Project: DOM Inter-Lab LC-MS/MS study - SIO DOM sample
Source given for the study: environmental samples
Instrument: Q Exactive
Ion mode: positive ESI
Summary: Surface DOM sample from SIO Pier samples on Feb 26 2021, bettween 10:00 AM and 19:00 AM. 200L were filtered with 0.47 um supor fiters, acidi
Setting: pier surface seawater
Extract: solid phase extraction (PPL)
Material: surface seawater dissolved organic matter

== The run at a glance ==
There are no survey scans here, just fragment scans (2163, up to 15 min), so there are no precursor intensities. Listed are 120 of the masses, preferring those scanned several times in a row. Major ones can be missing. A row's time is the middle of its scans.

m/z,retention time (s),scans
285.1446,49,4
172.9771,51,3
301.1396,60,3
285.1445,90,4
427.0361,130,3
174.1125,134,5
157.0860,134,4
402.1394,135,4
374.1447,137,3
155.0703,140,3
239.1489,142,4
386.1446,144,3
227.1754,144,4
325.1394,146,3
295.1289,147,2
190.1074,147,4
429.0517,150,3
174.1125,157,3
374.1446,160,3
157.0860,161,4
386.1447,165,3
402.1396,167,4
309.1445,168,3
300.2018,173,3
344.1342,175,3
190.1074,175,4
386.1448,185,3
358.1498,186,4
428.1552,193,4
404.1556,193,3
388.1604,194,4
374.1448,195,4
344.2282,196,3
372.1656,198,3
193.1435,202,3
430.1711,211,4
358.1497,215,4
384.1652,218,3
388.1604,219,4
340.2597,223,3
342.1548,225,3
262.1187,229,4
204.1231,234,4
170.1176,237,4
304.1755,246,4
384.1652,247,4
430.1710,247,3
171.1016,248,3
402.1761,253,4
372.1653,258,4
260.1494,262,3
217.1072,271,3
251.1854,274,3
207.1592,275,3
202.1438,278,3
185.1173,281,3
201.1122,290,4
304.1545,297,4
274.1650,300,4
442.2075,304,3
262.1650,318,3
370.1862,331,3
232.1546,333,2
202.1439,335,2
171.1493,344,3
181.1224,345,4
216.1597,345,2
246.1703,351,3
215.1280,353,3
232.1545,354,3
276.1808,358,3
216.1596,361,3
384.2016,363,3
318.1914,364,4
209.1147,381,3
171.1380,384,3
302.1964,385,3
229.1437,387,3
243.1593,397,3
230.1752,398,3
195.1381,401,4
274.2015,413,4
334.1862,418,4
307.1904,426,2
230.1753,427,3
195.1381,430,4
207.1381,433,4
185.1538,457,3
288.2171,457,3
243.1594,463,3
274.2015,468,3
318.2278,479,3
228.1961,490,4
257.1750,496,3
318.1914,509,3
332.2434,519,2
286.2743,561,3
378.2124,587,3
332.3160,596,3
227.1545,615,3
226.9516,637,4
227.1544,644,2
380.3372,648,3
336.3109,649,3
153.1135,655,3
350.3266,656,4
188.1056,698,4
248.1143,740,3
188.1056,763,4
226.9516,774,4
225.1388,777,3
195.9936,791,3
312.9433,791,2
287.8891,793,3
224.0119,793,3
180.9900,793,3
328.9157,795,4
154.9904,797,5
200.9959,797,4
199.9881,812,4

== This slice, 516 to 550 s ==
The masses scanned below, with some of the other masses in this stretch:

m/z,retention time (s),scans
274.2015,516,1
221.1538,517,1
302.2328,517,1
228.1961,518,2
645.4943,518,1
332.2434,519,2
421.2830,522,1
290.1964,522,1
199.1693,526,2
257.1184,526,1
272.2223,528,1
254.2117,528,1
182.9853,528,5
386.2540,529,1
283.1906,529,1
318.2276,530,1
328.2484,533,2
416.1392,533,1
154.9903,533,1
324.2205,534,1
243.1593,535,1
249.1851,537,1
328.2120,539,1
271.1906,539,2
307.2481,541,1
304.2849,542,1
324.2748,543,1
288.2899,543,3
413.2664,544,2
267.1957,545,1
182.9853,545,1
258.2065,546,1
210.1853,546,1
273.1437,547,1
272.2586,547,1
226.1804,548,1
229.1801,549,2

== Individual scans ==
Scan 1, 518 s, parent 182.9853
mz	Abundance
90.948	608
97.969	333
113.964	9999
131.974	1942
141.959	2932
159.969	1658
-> Likely inorganic or metal-containing ion.

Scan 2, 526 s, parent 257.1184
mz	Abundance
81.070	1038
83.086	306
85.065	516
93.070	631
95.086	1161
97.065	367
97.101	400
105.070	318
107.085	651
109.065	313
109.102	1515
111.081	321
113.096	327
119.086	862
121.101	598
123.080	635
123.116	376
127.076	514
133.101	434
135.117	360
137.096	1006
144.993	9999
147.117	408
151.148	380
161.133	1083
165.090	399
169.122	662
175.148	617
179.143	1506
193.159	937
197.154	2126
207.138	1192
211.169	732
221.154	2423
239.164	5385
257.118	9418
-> Ion formula probably C11H22NaO3S+.
Peak formulas, by exact mass:
81.070: C6H9+
85.065: C5H9O+
93.070: C7H9+
95.086: C7H11+
97.101: C7H13+
107.085: C8H11+
109.102: C8H13+
119.086: C9H11+
121.101: C9H13+
123.080: C8H11O+
127.076: C7H11O2+
133.101: C10H13+
137.096: C9H13O+
144.993: C3H6NaO3S+
147.117: C11H15+
169.122: C10H17O2+
257.118: C11H22NaO3S+ precursor

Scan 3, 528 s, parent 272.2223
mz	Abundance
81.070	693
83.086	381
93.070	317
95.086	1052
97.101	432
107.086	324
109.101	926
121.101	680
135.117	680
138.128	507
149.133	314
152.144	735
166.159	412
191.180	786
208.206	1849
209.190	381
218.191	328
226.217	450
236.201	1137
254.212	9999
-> Ion C15H30NO3+, likely [M+H]+ of C15H29NO3; structure open.
Peak formulas, by exact mass:
81.070: C6H9+
95.086: C7H11+
97.101: C7H13+
109.101: C8H13+
121.101: C9H13+
135.117: C10H15+
138.128: C9H16N+
152.144: C10H18N+
166.159: C11H20N+
191.180: C14H23+
208.206: C14H26N+ (loss of CH2O2 + H2O)
226.217: C14H28NO+ (loss of CH2O2)
236.201: C15H26NO+ (loss of 2 H2O)
254.212: C15H28NO2+ (loss of H2O)
Candidates for C15H29NO3 [M+H]+, with the chance of each:
15-amino-15-oxopentadecanoic acid, NC(=O)CCCCCCCCCCCCCC(=O)O (in silico): 0.16
not listed: 0.84

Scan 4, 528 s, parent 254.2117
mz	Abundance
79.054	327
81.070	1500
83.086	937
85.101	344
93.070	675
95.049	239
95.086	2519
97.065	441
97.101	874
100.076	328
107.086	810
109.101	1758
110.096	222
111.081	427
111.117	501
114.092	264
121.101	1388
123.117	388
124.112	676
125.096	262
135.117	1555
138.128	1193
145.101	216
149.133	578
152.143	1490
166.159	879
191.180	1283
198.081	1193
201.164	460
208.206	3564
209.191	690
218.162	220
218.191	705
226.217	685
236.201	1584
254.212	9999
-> Comes out with scan 3, and together they fit one molecule, C15H29NO3, as [M+H]+ there and [M+H-H2O]+ here. That would make the ion C15H28NO2+.
Peak formulas, by exact mass:
79.054: C6H7+
81.070: C6H9+
83.086: C6H11+
85.101: C6H13+
93.070: C7H9+
95.049: C6H7O+
95.086: C7H11+
97.065: C6H9O+
97.101: C7H13+
100.076: C5H10NO+
107.086: C8H11+
109.101: C8H13+
110.096: C7H12N+
111.081: C7H11O+
111.117: C8H15+
114.092: C6H12NO+
121.101: C9H13+
123.117: C9H15+
124.112: C8H14N+
125.096: C8H13O+
135.117: C10H15+
138.128: C9H16N+
149.133: C11H17+
152.143: C10H18N+
166.159: C11H20N+ (loss of C4H8O2)
191.180: C14H23+ (loss of CH5NO2)
201.164: C15H21+ (loss of 2 H2O + NH3)
208.206: C14H26N+ (loss of CH2O2)
209.191: C14H25O+ (loss of CH3NO)
218.191: C15H24N+ (loss of 2 H2O)
226.217: C14H28NO+ (loss of CO)
236.201: C15H26NO+ (loss of H2O)
254.212: C15H28NO2+ precursor

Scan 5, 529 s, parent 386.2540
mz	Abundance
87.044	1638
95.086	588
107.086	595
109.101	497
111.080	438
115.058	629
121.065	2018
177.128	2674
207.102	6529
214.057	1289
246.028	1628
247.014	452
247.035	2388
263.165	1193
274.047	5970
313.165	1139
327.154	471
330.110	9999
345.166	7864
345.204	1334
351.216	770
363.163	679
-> Ion formula C20H36NO6+; adduct and structure open.

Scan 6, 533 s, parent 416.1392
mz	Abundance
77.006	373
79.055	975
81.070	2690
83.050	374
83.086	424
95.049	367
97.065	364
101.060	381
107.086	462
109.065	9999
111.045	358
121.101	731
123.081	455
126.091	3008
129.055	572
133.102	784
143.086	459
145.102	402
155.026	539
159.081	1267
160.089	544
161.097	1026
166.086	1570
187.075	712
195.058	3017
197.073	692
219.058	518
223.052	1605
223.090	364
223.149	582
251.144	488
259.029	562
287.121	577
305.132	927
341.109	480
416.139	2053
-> Ion formula probably C20H28Cl2NO4+.
Peak formulas, by exact mass:
79.055: C6H7+
81.070: C6H9+
83.086: C6H11+
107.086: C8H11+
109.065: C7H9O+
121.101: C9H13+
123.081: C8H11O+
126.091: C7H12NO+
129.055: C6H9O3+
133.102: C10H13+
143.086: C11H11+
145.102: C11H13+
155.026: C8H8ClO+
159.081: C11H11O+
160.089: C8H15ClN+
161.097: C11H13O+
166.086: C9H12NO2+
187.075: C12H11O2+
195.058: C11H12ClO+
197.073: C11H14ClO+
219.058: C13H12ClO+
223.052: C12H12ClO2+
223.149: C17H19+
251.144: C18H19O+
259.029: C12H13Cl2O2+
305.132: C18H22ClO2+
416.139: C20H28Cl2NO4+ precursor

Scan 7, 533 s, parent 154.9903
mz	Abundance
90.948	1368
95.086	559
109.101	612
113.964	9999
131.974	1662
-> Likely iron adduct ion: FeC4H7N2O+.

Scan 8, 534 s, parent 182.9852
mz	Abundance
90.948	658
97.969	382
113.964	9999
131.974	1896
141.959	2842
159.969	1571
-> Likely inorganic or metal-containing ion.

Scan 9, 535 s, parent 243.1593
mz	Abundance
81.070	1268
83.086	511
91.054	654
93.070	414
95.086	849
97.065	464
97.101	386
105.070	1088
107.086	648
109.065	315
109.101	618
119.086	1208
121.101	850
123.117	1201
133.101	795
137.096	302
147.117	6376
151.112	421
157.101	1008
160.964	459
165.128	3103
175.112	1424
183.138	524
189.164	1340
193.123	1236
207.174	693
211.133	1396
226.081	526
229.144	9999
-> A weak lead: FA 12:2;O2 methyl ester, C13H22O4, [M+H]+.
Peak formulas, by exact mass:
81.070: C6H9+
83.086: C6H11+
91.054: C7H7+
93.070: C7H9+
95.086: C7H11+
97.065: C6H9O+
105.070: C8H9+
107.086: C8H11+
109.101: C8H13+
119.086: C9H11+
121.101: C9H13+
123.117: C9H15+
133.101: C10H13+
147.117: C11H15+
151.112: C10H15O+ (loss of C3H8O3)
157.101: C12H13+
165.128: C11H17O+ (loss of C2H6O3)
175.112: C12H15O+
183.138: C11H19O2+ (loss of C2H4O2)
193.123: C12H17O2+
211.133: C12H19O3+ (loss of CH4O)
229.144: C12H21O4+ (loss of CH2)

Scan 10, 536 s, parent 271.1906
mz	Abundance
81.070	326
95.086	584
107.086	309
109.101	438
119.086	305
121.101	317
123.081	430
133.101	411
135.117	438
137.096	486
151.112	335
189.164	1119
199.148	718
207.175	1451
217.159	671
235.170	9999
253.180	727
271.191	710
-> A weak lead: FA 15:2;O2, C15H26O4, [M+H]+.
Peak formulas, by exact mass:
95.086: C7H11+
109.101: C8H13+
123.081: C8H11O+
133.101: C10H13+
135.117: C10H15+
137.096: C9H13O+
189.164: C14H21+
199.148: C15H19+
207.175: C14H23O+ (loss of CH2O2 + H2O)
217.159: C15H21O+ (loss of 3 H2O)
235.170: C15H23O2+ (loss of 2 H2O)
253.180: C15H25O3+ (loss of H2O)
271.191: C15H27O4+ precursor

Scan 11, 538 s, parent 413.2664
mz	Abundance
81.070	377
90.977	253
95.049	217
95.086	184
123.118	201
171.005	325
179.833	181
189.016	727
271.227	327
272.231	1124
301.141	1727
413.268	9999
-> [M+Na]+ of C24H38O4; a weak lead is Dioctyl Phthalate, CCCCCCCCOC(=O)c1ccccc1C(=O)OCCCCCCCC or something close to it. Likely class: Benzene and substituted derivatives.
Peak formulas, by exact mass:
81.070: C6H9+
95.049: C6H7O+
95.086: C7H11+
189.016: C8H6NaO4+
271.227: C16H31O3+
301.141: C16H22NaO4+
413.268: C24H38NaO4+ precursor

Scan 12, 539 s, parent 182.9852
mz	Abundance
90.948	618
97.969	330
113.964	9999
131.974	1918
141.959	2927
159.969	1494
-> Likely inorganic or metal-containing ion.

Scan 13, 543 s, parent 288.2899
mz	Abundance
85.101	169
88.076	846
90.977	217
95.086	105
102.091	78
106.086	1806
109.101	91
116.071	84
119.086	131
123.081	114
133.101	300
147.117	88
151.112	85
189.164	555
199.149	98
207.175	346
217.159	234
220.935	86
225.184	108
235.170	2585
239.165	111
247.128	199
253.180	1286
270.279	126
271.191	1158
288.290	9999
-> Ion formula C17H38NO2+; adduct and structure open.

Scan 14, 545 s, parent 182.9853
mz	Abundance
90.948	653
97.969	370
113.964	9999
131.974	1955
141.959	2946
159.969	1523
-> Likely inorganic or metal-containing ion.

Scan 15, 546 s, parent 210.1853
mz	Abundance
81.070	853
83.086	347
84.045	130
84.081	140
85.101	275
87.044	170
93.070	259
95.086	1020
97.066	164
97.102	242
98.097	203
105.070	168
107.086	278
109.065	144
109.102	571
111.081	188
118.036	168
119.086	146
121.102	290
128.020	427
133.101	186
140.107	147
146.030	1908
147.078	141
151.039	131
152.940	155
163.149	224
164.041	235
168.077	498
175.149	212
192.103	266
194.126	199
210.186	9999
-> Ion formula C13H24NO+; adduct and structure open.
Peak formulas, by exact mass:
81.070: C6H9+
83.086: C6H11+
84.045: C4H6NO+
84.081: C5H10N+
85.101: C6H13+
93.070: C7H9+
95.086: C7H11+
97.066: C6H9O+
97.102: C7H13+
98.097: C6H12N+
105.070: C8H9+
107.086: C8H11+
109.065: C7H9O+
109.102: C8H13+
111.081: C7H11O+ (loss of C6H13N)
121.102: C9H13+ (loss of C4H11NO)
133.101: C10H13+
140.107: C8H14NO+ (loss of C5H10)
163.149: C12H19+ (loss of CH5NO)
175.149: C13H19+ (loss of H2O + NH3)
210.186: C13H24NO+ precursor

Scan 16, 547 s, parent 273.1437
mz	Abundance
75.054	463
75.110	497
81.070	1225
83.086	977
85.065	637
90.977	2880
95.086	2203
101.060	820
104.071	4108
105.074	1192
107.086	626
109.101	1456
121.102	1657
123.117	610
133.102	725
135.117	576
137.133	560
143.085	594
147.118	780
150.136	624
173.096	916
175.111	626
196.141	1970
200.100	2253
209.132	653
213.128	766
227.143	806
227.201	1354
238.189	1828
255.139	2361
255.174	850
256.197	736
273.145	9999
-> Low-mass fragments fit 135.117 C10H15+, 121.102 C9H13+, 109.101 C8H13+, 107.086 C8H11+, 104.071 C4H10NO2+, 101.060 C5H9O2+, 95.086 C7H11+, 85.065 C5H9O+, 83.086 C6H11+, 81.070 C6H9+.

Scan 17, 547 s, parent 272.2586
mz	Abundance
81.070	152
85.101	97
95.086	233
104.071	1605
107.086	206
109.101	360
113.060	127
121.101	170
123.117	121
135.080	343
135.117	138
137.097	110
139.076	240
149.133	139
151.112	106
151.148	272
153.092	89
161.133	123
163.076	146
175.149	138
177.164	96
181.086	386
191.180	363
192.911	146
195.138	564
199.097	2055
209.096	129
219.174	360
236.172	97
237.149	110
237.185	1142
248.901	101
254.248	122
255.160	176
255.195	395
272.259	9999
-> Ion C16H34NO2+, likely [M+H]+ of C16H33NO2; structure open.

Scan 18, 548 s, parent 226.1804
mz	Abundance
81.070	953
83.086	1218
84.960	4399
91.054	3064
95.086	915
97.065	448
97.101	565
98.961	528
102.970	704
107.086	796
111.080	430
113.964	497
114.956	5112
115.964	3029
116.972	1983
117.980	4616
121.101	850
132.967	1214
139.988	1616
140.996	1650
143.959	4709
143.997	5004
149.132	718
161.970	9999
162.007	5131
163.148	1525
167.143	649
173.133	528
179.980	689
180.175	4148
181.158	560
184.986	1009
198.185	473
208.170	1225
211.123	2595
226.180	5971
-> Ion formula probably C13H24NO2+. Some main peaks are unassigned, so the spectrum may be mixed.

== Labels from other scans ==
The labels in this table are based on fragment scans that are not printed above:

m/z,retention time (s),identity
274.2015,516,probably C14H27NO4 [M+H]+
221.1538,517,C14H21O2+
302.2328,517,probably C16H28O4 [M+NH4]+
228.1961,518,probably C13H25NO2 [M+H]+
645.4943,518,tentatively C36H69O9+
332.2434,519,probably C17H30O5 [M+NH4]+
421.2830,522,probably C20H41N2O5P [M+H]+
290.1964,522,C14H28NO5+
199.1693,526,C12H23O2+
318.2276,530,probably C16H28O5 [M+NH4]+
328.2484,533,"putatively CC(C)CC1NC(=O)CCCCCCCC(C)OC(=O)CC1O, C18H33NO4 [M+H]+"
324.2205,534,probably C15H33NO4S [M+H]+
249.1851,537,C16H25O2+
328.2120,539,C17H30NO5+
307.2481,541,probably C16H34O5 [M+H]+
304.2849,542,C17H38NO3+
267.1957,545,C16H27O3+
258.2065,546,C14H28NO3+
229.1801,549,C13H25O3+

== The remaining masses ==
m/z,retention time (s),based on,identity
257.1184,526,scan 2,tentatively C11H22NaO3S+
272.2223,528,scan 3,probably C15H29NO3 [M+H]+
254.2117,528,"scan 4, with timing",probably [M+H-H2O]+ of the molecule that gives 272.2223 (C15H29NO3)
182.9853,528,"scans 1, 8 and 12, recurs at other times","probably an inorganic or metal-containing ion (perhaps background, or a peak's tail)"
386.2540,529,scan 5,probably C20H36NO6+
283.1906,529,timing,probably [M+H-H2O]+ of the molecule that gives 318.2276 (C16H28O5)
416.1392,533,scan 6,tentatively C20H28Cl2NO4+
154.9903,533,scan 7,probably an iron adduct ion
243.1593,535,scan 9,"tentatively FA 12:2;O2 methyl ester, C13H22O4 [M+H]+"
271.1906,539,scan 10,"tentatively FA 15:2;O2, C15H26O4 [M+H]+"
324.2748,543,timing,probably [M+NH4]+ of the molecule that gives 307.2481 (C16H34O5)
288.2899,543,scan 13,probably C17H38NO2+
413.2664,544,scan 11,"tentatively Dioctyl Phthalate or an isomer, C24H38O4 [M+Na]+, usually a lab contaminant"
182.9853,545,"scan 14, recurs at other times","probably an inorganic or metal-containing ion (perhaps background, or a peak's tail)"
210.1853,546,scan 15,C13H24NO+
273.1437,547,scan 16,unlabelled
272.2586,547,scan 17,probably C16H33NO2 [M+H]+
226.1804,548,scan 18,tentatively C13H24NO2+ (the spectrum may be mixed)

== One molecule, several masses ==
- At 528 s, 2 masses probably come from one molecule, C15H29NO3: 272.2223 [M+H]+ and 254.2117 [M+H-H2O]+.
- At 530 s, 2 masses probably come from one molecule, C16H28O5: 318.2276 [M+NH4]+ and 283.1906 [M+H-H2O]+.
- At 541 s, 2 masses probably come from one molecule, C16H34O5: 307.2481 [M+H]+ and 324.2748 [M+NH4]+.